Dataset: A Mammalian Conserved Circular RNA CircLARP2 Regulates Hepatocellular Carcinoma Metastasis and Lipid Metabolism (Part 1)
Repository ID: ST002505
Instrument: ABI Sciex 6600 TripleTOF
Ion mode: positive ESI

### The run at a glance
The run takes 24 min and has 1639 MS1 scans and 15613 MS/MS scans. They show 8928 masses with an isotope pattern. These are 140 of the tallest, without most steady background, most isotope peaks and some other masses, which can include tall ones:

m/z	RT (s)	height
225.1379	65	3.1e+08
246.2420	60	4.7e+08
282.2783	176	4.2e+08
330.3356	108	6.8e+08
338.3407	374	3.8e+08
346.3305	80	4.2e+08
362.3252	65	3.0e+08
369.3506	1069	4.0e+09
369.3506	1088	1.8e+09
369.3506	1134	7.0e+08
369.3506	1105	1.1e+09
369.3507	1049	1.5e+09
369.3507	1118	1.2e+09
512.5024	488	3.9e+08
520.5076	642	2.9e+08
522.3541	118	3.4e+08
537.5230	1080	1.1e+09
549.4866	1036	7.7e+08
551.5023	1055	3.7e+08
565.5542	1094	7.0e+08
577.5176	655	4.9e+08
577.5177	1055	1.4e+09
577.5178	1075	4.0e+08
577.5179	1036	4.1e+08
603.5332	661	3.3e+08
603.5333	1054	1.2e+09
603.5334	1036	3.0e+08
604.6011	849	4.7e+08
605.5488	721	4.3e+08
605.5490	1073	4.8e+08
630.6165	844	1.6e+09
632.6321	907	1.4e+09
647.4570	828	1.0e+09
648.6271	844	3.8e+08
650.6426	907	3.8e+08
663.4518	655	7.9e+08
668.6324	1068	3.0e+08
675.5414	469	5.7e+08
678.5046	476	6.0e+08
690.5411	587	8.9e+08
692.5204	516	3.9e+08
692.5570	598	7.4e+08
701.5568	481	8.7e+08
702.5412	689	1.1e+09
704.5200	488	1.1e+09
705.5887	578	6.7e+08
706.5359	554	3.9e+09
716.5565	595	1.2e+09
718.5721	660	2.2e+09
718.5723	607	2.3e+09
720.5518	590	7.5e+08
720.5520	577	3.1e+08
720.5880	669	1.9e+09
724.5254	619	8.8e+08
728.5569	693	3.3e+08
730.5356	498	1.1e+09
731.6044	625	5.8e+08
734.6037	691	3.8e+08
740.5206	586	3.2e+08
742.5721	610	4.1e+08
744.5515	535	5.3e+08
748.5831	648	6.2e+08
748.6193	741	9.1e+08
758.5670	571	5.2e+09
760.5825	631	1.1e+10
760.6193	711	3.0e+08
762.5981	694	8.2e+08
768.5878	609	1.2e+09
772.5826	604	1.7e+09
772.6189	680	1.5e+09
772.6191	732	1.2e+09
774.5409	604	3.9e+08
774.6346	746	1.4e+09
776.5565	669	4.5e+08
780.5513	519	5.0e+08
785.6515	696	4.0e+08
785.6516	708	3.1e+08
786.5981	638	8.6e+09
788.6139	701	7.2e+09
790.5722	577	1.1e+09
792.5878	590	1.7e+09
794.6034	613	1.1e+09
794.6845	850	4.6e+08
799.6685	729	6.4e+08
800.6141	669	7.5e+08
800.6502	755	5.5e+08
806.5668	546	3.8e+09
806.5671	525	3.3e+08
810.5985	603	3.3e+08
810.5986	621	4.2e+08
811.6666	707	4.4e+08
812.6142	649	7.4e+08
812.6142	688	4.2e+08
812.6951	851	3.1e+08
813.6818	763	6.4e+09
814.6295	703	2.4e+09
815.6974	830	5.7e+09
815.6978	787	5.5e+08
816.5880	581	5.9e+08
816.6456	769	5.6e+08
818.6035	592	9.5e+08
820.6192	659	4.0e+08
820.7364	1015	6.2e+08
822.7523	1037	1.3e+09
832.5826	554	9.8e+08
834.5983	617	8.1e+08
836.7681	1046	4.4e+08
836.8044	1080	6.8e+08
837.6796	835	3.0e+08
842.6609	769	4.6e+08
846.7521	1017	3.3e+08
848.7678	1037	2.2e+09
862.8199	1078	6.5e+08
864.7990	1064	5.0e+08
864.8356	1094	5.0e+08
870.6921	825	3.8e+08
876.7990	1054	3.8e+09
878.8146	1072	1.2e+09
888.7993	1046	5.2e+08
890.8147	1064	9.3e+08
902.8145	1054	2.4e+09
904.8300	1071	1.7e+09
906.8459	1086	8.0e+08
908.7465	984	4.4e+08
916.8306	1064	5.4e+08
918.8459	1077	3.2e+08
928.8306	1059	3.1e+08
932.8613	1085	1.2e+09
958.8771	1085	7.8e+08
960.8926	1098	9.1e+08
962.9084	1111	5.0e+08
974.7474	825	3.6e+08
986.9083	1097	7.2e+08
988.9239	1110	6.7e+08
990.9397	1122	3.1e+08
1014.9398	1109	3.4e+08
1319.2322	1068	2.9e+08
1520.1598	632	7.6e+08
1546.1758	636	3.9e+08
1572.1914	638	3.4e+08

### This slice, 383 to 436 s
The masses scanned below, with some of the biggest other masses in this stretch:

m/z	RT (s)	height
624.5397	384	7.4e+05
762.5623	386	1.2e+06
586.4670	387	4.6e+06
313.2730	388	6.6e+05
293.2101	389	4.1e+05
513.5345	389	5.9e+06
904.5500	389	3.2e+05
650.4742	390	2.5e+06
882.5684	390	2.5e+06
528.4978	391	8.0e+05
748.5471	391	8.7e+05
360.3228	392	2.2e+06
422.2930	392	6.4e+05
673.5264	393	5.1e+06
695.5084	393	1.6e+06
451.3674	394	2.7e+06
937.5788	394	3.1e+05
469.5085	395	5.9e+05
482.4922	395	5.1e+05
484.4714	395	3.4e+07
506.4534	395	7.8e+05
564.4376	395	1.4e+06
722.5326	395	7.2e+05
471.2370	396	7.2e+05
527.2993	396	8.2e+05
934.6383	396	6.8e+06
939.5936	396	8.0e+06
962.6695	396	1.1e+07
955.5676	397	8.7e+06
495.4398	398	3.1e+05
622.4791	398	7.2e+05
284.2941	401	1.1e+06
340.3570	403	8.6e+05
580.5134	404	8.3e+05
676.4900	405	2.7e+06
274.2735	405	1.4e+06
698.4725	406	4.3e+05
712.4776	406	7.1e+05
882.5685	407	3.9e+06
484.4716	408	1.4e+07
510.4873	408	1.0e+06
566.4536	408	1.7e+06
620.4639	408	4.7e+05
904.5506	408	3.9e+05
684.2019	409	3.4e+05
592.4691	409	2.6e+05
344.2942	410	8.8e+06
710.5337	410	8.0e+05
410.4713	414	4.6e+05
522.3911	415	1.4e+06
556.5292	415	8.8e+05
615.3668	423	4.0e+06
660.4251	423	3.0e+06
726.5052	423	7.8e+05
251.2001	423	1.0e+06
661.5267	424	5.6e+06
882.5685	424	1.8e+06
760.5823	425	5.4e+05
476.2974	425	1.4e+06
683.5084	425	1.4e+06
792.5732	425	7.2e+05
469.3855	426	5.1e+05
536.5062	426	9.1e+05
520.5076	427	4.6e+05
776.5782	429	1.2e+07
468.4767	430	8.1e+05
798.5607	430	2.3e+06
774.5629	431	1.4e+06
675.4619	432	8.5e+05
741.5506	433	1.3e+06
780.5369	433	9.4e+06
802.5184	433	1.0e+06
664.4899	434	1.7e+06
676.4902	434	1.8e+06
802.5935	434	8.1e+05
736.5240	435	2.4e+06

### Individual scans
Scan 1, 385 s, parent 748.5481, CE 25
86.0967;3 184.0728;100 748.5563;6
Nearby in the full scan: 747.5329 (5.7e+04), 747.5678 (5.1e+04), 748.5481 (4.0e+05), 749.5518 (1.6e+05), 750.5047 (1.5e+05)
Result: Tentatively the lipid PC 32:1;O (C40H78NO9P, [M+H]+).
Peak formulas, by exact mass: m/z 748.5563 precursor; m/z 184.0728 C5H15NO4P+

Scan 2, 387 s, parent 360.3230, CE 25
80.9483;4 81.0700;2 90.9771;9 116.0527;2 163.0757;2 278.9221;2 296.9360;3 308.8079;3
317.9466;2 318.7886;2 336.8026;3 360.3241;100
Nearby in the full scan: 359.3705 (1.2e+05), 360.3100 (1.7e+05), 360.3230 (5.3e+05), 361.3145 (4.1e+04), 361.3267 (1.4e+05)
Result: The ion is C22H43NNaO+. Another ion of the same compound would help confirm this.

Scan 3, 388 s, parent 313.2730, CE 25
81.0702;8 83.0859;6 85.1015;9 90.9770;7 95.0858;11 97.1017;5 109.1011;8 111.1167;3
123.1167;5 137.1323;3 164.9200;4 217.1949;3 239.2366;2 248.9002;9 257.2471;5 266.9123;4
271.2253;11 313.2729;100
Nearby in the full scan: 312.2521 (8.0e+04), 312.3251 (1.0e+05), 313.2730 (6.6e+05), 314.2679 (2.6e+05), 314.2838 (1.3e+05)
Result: Probably MG 16:0, C19H38O4, as [M+H-H2O]+.
Peak formulas, by exact mass: m/z 313.2729 precursor; m/z 257.2471 C16H33O2+ loss of C3H4O; m/z 239.2366 C16H31O+ loss of C3H6O2; m/z 217.1949 C16H25+; m/z 137.1323 C10H17+; m/z 123.1167 C9H15+; m/z 111.1167 C8H15+; m/z 109.1011 C8H13+; m/z 97.1017 C7H13+; m/z 95.0858 C7H11+; m/z 85.1015 C6H13+; m/z 83.0859 C6H11+; m/z 81.0702 C6H9+

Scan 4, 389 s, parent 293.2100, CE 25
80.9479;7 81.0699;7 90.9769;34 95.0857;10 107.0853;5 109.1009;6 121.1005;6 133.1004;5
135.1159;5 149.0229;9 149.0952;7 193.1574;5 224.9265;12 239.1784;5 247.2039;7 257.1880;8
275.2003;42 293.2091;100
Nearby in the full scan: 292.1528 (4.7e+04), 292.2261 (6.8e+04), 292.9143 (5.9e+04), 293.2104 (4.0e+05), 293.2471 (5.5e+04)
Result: Precursor loses H2O to 275.2003, 3 H2O to 239.1784. By mass alone: 109.1009 C8H13+, 107.0853 C8H11+, 95.0857 C7H11+, 81.0699 C6H9+. Formula: undetermined. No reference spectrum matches.

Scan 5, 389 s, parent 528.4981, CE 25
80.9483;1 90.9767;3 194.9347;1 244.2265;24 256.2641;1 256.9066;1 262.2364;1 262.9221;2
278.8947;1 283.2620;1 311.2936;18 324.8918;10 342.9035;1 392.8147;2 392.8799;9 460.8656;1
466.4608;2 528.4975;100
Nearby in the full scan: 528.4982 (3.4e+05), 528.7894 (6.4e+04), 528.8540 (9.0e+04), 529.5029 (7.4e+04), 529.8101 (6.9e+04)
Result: The ion is C32H66NO4+. A better scan would help confirm this.

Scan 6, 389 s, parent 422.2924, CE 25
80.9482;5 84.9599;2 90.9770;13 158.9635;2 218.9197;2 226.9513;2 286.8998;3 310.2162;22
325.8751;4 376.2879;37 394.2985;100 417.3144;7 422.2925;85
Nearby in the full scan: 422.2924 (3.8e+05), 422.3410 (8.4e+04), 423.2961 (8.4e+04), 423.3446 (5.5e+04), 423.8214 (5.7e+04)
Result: Precursor loses CO to 394.2985, CH2O2 to 376.2879. Ranked ion formulas (unconfirmed): C21H44NO5S+ 0.48; C23H41N3O2P+ 0.15. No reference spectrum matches.

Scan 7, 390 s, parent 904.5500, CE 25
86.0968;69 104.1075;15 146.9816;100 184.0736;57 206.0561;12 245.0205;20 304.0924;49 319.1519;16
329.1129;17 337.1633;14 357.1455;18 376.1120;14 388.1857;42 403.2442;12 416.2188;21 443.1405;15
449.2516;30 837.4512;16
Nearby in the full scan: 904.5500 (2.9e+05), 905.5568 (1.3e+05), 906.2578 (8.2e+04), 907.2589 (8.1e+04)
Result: By mass alone: 104.1075 C5H14NO+, 86.0968 C5H12N+. Formula: undetermined. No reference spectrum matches.

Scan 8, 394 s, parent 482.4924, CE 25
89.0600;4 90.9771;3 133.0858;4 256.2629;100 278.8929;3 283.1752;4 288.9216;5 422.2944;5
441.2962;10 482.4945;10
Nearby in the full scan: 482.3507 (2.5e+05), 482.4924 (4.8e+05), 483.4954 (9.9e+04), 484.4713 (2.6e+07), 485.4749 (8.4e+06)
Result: Ranked ion formulas (unconfirmed): C31H64NO2+ 0.58. Top candidate: [M+H]+ of C31H63NO2. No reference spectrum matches.

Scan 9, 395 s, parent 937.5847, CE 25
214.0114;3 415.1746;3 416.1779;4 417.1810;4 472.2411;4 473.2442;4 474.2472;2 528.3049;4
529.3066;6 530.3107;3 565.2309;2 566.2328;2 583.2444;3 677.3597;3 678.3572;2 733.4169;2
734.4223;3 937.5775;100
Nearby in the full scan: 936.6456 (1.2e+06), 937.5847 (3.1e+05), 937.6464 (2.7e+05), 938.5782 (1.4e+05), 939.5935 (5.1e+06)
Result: Formula: undetermined. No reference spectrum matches.

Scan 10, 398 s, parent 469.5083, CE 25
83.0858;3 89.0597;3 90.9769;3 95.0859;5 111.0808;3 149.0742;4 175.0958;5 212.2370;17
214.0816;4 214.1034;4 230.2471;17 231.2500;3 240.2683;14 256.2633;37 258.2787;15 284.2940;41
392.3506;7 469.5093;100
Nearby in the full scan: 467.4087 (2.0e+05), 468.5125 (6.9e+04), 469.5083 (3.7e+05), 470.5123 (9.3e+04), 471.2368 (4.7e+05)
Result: Ranked ion formulas (unconfirmed): C30H65N2O+ 0.82. Top candidate: [M+H]+ of C30H64N2O. Under C30H65N2O+: peaks explained: 284.2940 C18H38NO+, 258.2787 C16H36NO+, 256.2633 C16H34NO+, 240.2683 C16H34N+, 230.2471 C14H32NO+, 212.2370 C14H30N+, 111.0808 C7H11O+, 95.0859 C7H11+, 83.0858 C6H11+. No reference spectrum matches.

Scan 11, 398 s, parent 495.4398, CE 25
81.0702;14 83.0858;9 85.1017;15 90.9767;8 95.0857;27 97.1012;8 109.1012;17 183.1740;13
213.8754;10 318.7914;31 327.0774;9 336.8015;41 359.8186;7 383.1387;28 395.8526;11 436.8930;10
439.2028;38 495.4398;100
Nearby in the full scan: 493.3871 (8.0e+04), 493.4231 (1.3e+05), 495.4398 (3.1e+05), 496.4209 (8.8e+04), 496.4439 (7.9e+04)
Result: Ion formula probably C31H59O4+. May be an in-source fragment.

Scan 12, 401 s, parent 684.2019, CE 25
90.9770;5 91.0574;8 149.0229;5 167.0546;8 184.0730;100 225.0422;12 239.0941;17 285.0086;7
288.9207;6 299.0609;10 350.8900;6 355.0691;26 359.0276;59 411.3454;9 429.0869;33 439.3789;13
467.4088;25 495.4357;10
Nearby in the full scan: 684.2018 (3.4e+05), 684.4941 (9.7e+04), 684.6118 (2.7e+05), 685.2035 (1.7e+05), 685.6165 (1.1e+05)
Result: Likely siloxane background ion. The spectrum may be mixed.

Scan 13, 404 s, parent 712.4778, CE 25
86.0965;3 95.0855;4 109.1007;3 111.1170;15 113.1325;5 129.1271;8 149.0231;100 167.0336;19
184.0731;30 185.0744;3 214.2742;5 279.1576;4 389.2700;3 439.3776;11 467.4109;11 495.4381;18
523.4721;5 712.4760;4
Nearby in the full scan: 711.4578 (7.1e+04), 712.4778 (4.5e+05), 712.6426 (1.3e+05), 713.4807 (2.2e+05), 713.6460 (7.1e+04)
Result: By mass alone: 129.1271 C8H17O+, 111.1170 C8H15+. Formula: undetermined. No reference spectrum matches.

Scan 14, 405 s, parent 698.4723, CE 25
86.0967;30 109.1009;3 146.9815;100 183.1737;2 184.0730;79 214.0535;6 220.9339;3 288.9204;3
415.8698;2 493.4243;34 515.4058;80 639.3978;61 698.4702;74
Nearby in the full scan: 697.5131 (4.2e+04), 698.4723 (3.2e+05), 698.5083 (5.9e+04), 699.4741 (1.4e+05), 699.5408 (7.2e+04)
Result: Probably PC 28:1, C36H70NO8P, as [M+Na]+.
Peak formulas, by exact mass: m/z 698.4702 precursor; m/z 515.4058 C31H56NaO4+; m/z 146.9815 C2H5NaO4P+; m/z 86.0967 C5H12N+

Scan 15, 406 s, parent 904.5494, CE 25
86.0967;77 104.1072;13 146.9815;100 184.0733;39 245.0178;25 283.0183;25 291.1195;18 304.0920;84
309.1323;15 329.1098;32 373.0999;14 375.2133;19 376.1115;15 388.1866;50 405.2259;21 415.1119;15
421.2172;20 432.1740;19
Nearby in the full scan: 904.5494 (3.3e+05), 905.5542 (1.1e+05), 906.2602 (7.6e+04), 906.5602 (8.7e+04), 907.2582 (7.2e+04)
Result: By mass alone: 104.1072 C5H14NO+, 86.0967 C5H12N+. Formula: undetermined. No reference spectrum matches.

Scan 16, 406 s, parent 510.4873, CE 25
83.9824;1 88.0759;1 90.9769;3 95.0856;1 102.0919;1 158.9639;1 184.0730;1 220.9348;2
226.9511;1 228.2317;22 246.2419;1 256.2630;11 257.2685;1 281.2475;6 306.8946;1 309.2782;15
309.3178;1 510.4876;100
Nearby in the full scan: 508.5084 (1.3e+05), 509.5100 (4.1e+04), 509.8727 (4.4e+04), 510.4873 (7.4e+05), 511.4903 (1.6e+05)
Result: The ion is C32H64NO3+. A better scan would help confirm this.
Peak formulas, by exact mass: m/z 510.4876 precursor; m/z 309.2782 C20H37O2+; m/z 281.2475 C18H33O2+; m/z 256.2630 C16H34NO+; m/z 228.2317 C14H30NO+

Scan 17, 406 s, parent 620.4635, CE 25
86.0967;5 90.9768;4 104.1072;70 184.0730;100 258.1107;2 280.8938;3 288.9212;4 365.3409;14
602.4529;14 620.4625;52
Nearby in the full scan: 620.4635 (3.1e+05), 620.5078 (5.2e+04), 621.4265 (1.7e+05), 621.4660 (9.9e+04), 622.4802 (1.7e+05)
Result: Ion C33H67NO7P+, likely [M+H]+ of C33H66NO7P; structure open. Likely class: Glycerophospholipids.
Peak formulas, by exact mass: m/z 620.4625 precursor; m/z 602.4529 C33H65NO6P+ loss of H2O; m/z 365.3409 C24H45O2+; m/z 184.0730 C5H15NO4P+; m/z 104.1072 C5H14NO+; m/z 86.0967 C5H12N+

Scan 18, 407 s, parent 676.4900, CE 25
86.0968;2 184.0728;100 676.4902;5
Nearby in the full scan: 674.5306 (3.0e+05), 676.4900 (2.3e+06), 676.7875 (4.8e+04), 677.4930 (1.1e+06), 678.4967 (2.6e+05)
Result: Comes out with scan 14, and the two masses fit one molecule, C36H70NO8P, as [M+Na]+ there and [M+H]+ here. [M+H]+ of PC 28:1, C36H70NO8P.
Peak formulas, by exact mass: m/z 676.4902 precursor; m/z 184.0728 C5H15NO4P+

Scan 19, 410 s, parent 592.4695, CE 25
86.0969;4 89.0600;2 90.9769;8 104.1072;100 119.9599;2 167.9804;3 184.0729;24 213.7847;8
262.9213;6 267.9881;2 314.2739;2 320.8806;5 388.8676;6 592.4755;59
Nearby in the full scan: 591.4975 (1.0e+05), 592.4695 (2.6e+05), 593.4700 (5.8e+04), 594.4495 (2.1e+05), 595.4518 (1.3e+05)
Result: By mass alone: 104.1072 C5H14NO+. Commonly read as 104.1072 (choline), though other structures fit. Ranked ion formulas (unconfirmed): C32H67NO6P+ 0.41. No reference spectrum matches.

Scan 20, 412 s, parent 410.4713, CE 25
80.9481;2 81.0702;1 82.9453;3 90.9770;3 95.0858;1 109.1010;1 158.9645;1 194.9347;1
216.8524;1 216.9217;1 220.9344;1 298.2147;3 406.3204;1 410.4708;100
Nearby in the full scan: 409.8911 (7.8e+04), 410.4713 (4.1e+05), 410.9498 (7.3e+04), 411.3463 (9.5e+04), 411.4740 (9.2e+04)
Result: By mass alone: 109.1010 C8H13+, 95.0858 C7H11+, 81.0702 C6H9+. Formula: undetermined. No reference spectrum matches.

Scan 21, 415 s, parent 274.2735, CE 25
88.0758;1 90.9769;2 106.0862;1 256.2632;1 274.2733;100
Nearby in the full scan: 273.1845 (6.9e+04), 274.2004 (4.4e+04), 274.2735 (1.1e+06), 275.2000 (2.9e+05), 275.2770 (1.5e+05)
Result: The ion is C16H36NO2+.
Peak formulas, by exact mass: m/z 274.2733 precursor; m/z 256.2632 C16H34NO+ loss of H2O; m/z 106.0862 C4H12NO2+; m/z 88.0758 C4H10NO+

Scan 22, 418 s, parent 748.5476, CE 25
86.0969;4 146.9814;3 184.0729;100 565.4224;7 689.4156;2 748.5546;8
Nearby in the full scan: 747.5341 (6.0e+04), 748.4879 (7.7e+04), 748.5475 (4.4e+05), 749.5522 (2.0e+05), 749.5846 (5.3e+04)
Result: Ion C40H79NO9P+, likely [M+H]+ of C40H78NO9P; structure open. Likely class: Glycerophospholipids.
Peak formulas, by exact mass: m/z 748.5546 precursor; m/z 565.4224 C30H62O7P+; m/z 184.0729 C5H15NO4P+; m/z 86.0969 C5H12N+

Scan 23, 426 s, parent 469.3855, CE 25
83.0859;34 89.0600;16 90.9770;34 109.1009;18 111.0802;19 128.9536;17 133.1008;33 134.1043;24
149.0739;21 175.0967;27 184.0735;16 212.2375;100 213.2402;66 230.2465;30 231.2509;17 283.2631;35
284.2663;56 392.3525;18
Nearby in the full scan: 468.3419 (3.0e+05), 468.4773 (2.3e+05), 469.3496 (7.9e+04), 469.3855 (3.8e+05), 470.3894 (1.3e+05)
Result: By mass alone: 133.1008 C10H13+, 111.0802 C7H11O+, 109.1009 C8H13+, 89.0600 C4H9O2+, 83.0859 C6H11+. Commonly read as 89.0600 (polyethylene glycol unit), though other structures fit. Formula: undetermined. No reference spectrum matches.

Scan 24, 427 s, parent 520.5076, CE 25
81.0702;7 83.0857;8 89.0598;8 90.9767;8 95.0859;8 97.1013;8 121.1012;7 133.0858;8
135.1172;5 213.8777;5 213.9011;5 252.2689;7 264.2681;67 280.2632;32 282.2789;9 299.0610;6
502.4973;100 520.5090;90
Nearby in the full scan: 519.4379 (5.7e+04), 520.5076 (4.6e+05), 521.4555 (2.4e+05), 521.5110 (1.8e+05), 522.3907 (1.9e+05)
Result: The fragments point to ceramide: Cer 18:1;O2/16:0, C34H67NO3, [M+H-H2O]+. Double-bond positions are not determined.
Peak formulas, by exact mass: m/z 520.5090 precursor; m/z 502.4973 C34H64NO+ loss of H2O; m/z 282.2789 C18H36NO+; m/z 280.2632 C18H34NO+; m/z 264.2681 C18H34N+; m/z 252.2689 C17H34N+; m/z 135.1172 C10H15+; m/z 121.1012 C9H13+; m/z 97.1013 C7H13+; m/z 95.0859 C7H11+; m/z 83.0857 C6H11+; m/z 81.0702 C6H9+

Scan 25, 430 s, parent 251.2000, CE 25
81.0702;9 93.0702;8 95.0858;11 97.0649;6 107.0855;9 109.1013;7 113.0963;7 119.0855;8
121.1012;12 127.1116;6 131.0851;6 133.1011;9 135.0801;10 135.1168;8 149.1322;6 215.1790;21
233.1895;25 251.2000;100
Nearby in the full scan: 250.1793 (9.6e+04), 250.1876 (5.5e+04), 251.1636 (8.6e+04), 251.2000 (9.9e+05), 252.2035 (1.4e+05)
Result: The ion is C16H27O2+.
Peak formulas, by exact mass: m/z 251.2000 precursor; m/z 233.1895 C16H25O+ loss of H2O; m/z 215.1790 C16H23+ loss of 2 H2O; m/z 149.1322 C11H17+; m/z 135.1168 C10H15+; m/z 135.0801 C9H11O+; m/z 133.1011 C10H13+; m/z 131.0851 C10H11+; m/z 127.1116 C8H15O+; m/z 121.1012 C9H13+; m/z 119.0855 C9H11+; m/z 113.0963 C7H13O+; m/z 109.1013 C8H13+; m/z 107.0855 C8H11+; m/z 97.0649 C6H9O+; m/z 95.0858 C7H11+; m/z 93.0702 C7H9+; m/z 81.0702 C6H9+

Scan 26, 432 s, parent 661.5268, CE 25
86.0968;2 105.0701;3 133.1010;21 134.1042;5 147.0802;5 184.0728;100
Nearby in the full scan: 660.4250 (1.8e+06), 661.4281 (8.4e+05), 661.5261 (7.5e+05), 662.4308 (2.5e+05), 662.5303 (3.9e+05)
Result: Ion C36H74N2O6P+, likely [M+H]+ of C36H73N2O6P; structure open.
Peak formulas, by exact mass: m/z 184.0728 C5H15NO4P+; m/z 147.0802 C10H11O+; m/z 133.1010 C10H13+

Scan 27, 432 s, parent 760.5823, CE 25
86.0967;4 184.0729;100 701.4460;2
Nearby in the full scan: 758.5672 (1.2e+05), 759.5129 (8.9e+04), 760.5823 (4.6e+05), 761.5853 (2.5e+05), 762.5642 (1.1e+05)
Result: phosphatidylcholine; PC 34:1; C42H82NO8P; [M+H]+.
Peak formulas, by exact mass: m/z 184.0729 C5H15NO4P+; m/z 86.0967 C5H12N+

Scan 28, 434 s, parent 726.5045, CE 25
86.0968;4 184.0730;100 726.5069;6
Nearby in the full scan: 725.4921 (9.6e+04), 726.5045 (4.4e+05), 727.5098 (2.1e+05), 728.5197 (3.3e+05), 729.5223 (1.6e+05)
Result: [M+H]+ of PC 32:4, C40H72NO8P (rule-based lipid annotation). Sum composition; the individual chains are not resolved.
Peak formulas, by exact mass: m/z 726.5069 precursor; m/z 184.0730 C5H15NO4P+

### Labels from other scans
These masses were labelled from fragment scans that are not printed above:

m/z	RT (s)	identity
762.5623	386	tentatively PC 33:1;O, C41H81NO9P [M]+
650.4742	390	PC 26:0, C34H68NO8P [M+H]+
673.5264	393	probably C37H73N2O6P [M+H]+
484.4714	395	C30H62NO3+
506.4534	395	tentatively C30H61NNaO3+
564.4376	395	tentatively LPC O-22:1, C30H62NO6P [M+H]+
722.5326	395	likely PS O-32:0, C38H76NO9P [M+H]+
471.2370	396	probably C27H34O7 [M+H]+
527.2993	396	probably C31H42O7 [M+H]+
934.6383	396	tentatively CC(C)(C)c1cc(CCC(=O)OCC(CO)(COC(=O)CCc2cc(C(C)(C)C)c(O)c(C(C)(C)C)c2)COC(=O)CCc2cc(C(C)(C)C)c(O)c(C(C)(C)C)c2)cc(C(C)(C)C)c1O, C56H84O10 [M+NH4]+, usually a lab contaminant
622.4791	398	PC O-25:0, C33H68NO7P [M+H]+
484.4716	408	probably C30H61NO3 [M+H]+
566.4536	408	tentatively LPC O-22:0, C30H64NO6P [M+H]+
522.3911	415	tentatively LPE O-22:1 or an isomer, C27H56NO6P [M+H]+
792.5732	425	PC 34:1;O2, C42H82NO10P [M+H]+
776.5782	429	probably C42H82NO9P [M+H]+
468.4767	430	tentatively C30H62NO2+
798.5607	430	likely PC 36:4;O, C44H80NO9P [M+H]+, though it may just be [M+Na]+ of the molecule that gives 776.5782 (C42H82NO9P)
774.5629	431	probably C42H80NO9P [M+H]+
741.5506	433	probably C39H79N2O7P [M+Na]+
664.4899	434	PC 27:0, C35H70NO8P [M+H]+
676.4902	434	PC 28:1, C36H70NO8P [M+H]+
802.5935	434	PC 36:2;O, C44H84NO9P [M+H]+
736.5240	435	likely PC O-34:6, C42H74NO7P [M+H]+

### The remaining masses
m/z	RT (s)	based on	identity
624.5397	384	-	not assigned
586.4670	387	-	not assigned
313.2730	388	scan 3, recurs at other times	likely MG 16:0, C19H38O4 [M+H-H2O]+ (perhaps background, or a peak's tail)
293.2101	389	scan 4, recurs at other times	not assigned (perhaps background, or a peak's tail)
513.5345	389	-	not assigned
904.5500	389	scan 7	not assigned
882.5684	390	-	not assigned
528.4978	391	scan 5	probably C32H66NO4+
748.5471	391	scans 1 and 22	tentatively PC 32:1;O, C40H78NO9P [M+H]+
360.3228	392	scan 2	probably C22H43NNaO+
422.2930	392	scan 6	not assigned
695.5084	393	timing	probably [M+Na]+ of the molecule that gives 673.5264 (C37H73N2O6P)
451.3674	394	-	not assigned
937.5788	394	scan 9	not assigned
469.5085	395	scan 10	not assigned
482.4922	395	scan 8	not assigned
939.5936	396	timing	probably [M+Na]+ of the molecule that gives 934.6383 (C56H84O10), usually a lab contaminant
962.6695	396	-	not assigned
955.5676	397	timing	probably [M+K]+ of the molecule that gives 934.6383 (C56H84O10), usually a lab contaminant
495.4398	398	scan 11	tentatively C31H59O4+
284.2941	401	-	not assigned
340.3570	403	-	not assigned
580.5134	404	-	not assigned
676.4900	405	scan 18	PC 28:1, C36H70NO8P [M+H]+
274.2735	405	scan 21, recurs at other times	C16H36NO2+ (perhaps background, or a peak's tail)
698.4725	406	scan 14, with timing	probably [M+Na]+ of the molecule that gives 676.4900 (PC 28:1)
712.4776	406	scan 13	not assigned
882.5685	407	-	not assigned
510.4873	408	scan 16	probably C32H64NO3+
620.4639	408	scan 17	probably C33H66NO7P [M+H]+
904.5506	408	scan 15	not assigned
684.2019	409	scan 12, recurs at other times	probably a siloxane background ion (perhaps background, or a peak's tail)
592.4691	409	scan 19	not assigned
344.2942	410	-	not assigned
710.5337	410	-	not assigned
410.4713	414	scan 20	not assigned
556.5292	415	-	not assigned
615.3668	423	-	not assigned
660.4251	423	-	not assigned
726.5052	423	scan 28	PC 32:4, C40H72NO8P [M+H]+
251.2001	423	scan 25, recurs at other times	C16H27O2+ (perhaps background, or a peak's tail)
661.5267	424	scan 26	probably C36H73N2O6P [M+H]+
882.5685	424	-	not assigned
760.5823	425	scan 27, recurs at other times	PC 34:1, C42H82NO8P [M+H]+ (perhaps background, or a peak's tail)
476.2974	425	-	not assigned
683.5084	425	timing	probably [M+Na]+ of the molecule that gives 661.5267 (C36H73N2O6P)
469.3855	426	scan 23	not assigned
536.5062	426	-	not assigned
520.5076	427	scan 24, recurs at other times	Cer 18:1;O2/16:0, C34H67NO3 [M+H-H2O]+ (perhaps background, or a peak's tail)
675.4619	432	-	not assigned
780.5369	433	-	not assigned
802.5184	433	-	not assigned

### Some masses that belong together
- At 393 s, 2 masses probably come from one molecule, C37H73N2O6P: 673.5264 [M+H]+ and 695.5084 [M+Na]+.
- At 396 s, 3 masses probably come from one molecule, tentatively CC(C)(C)c1cc(CCC(=O)OCC(CO)(COC(=O)CCc2cc(C(C)(C)C)c(O)c(C(C)(C)C)c2)COC(=O)CCc2cc(C(C)(C)C)c(O)c(C(C)(C)C)c2)cc(C(C)(C)C)c1O (C56H84O10), usually a lab contaminant: 934.6383 [M+NH4]+, 939.5936 [M+Na]+ and 955.5676 [M+K]+.
- At 405 s, 2 masses probably come from one molecule, PC 28:1 (C36H70NO8P): 676.4900 [M+H]+ and 698.4725 [M+Na]+.
- At 424 s, 2 masses probably come from one molecule, C36H73N2O6P: 661.5267 [M+H]+ and 683.5084 [M+Na]+.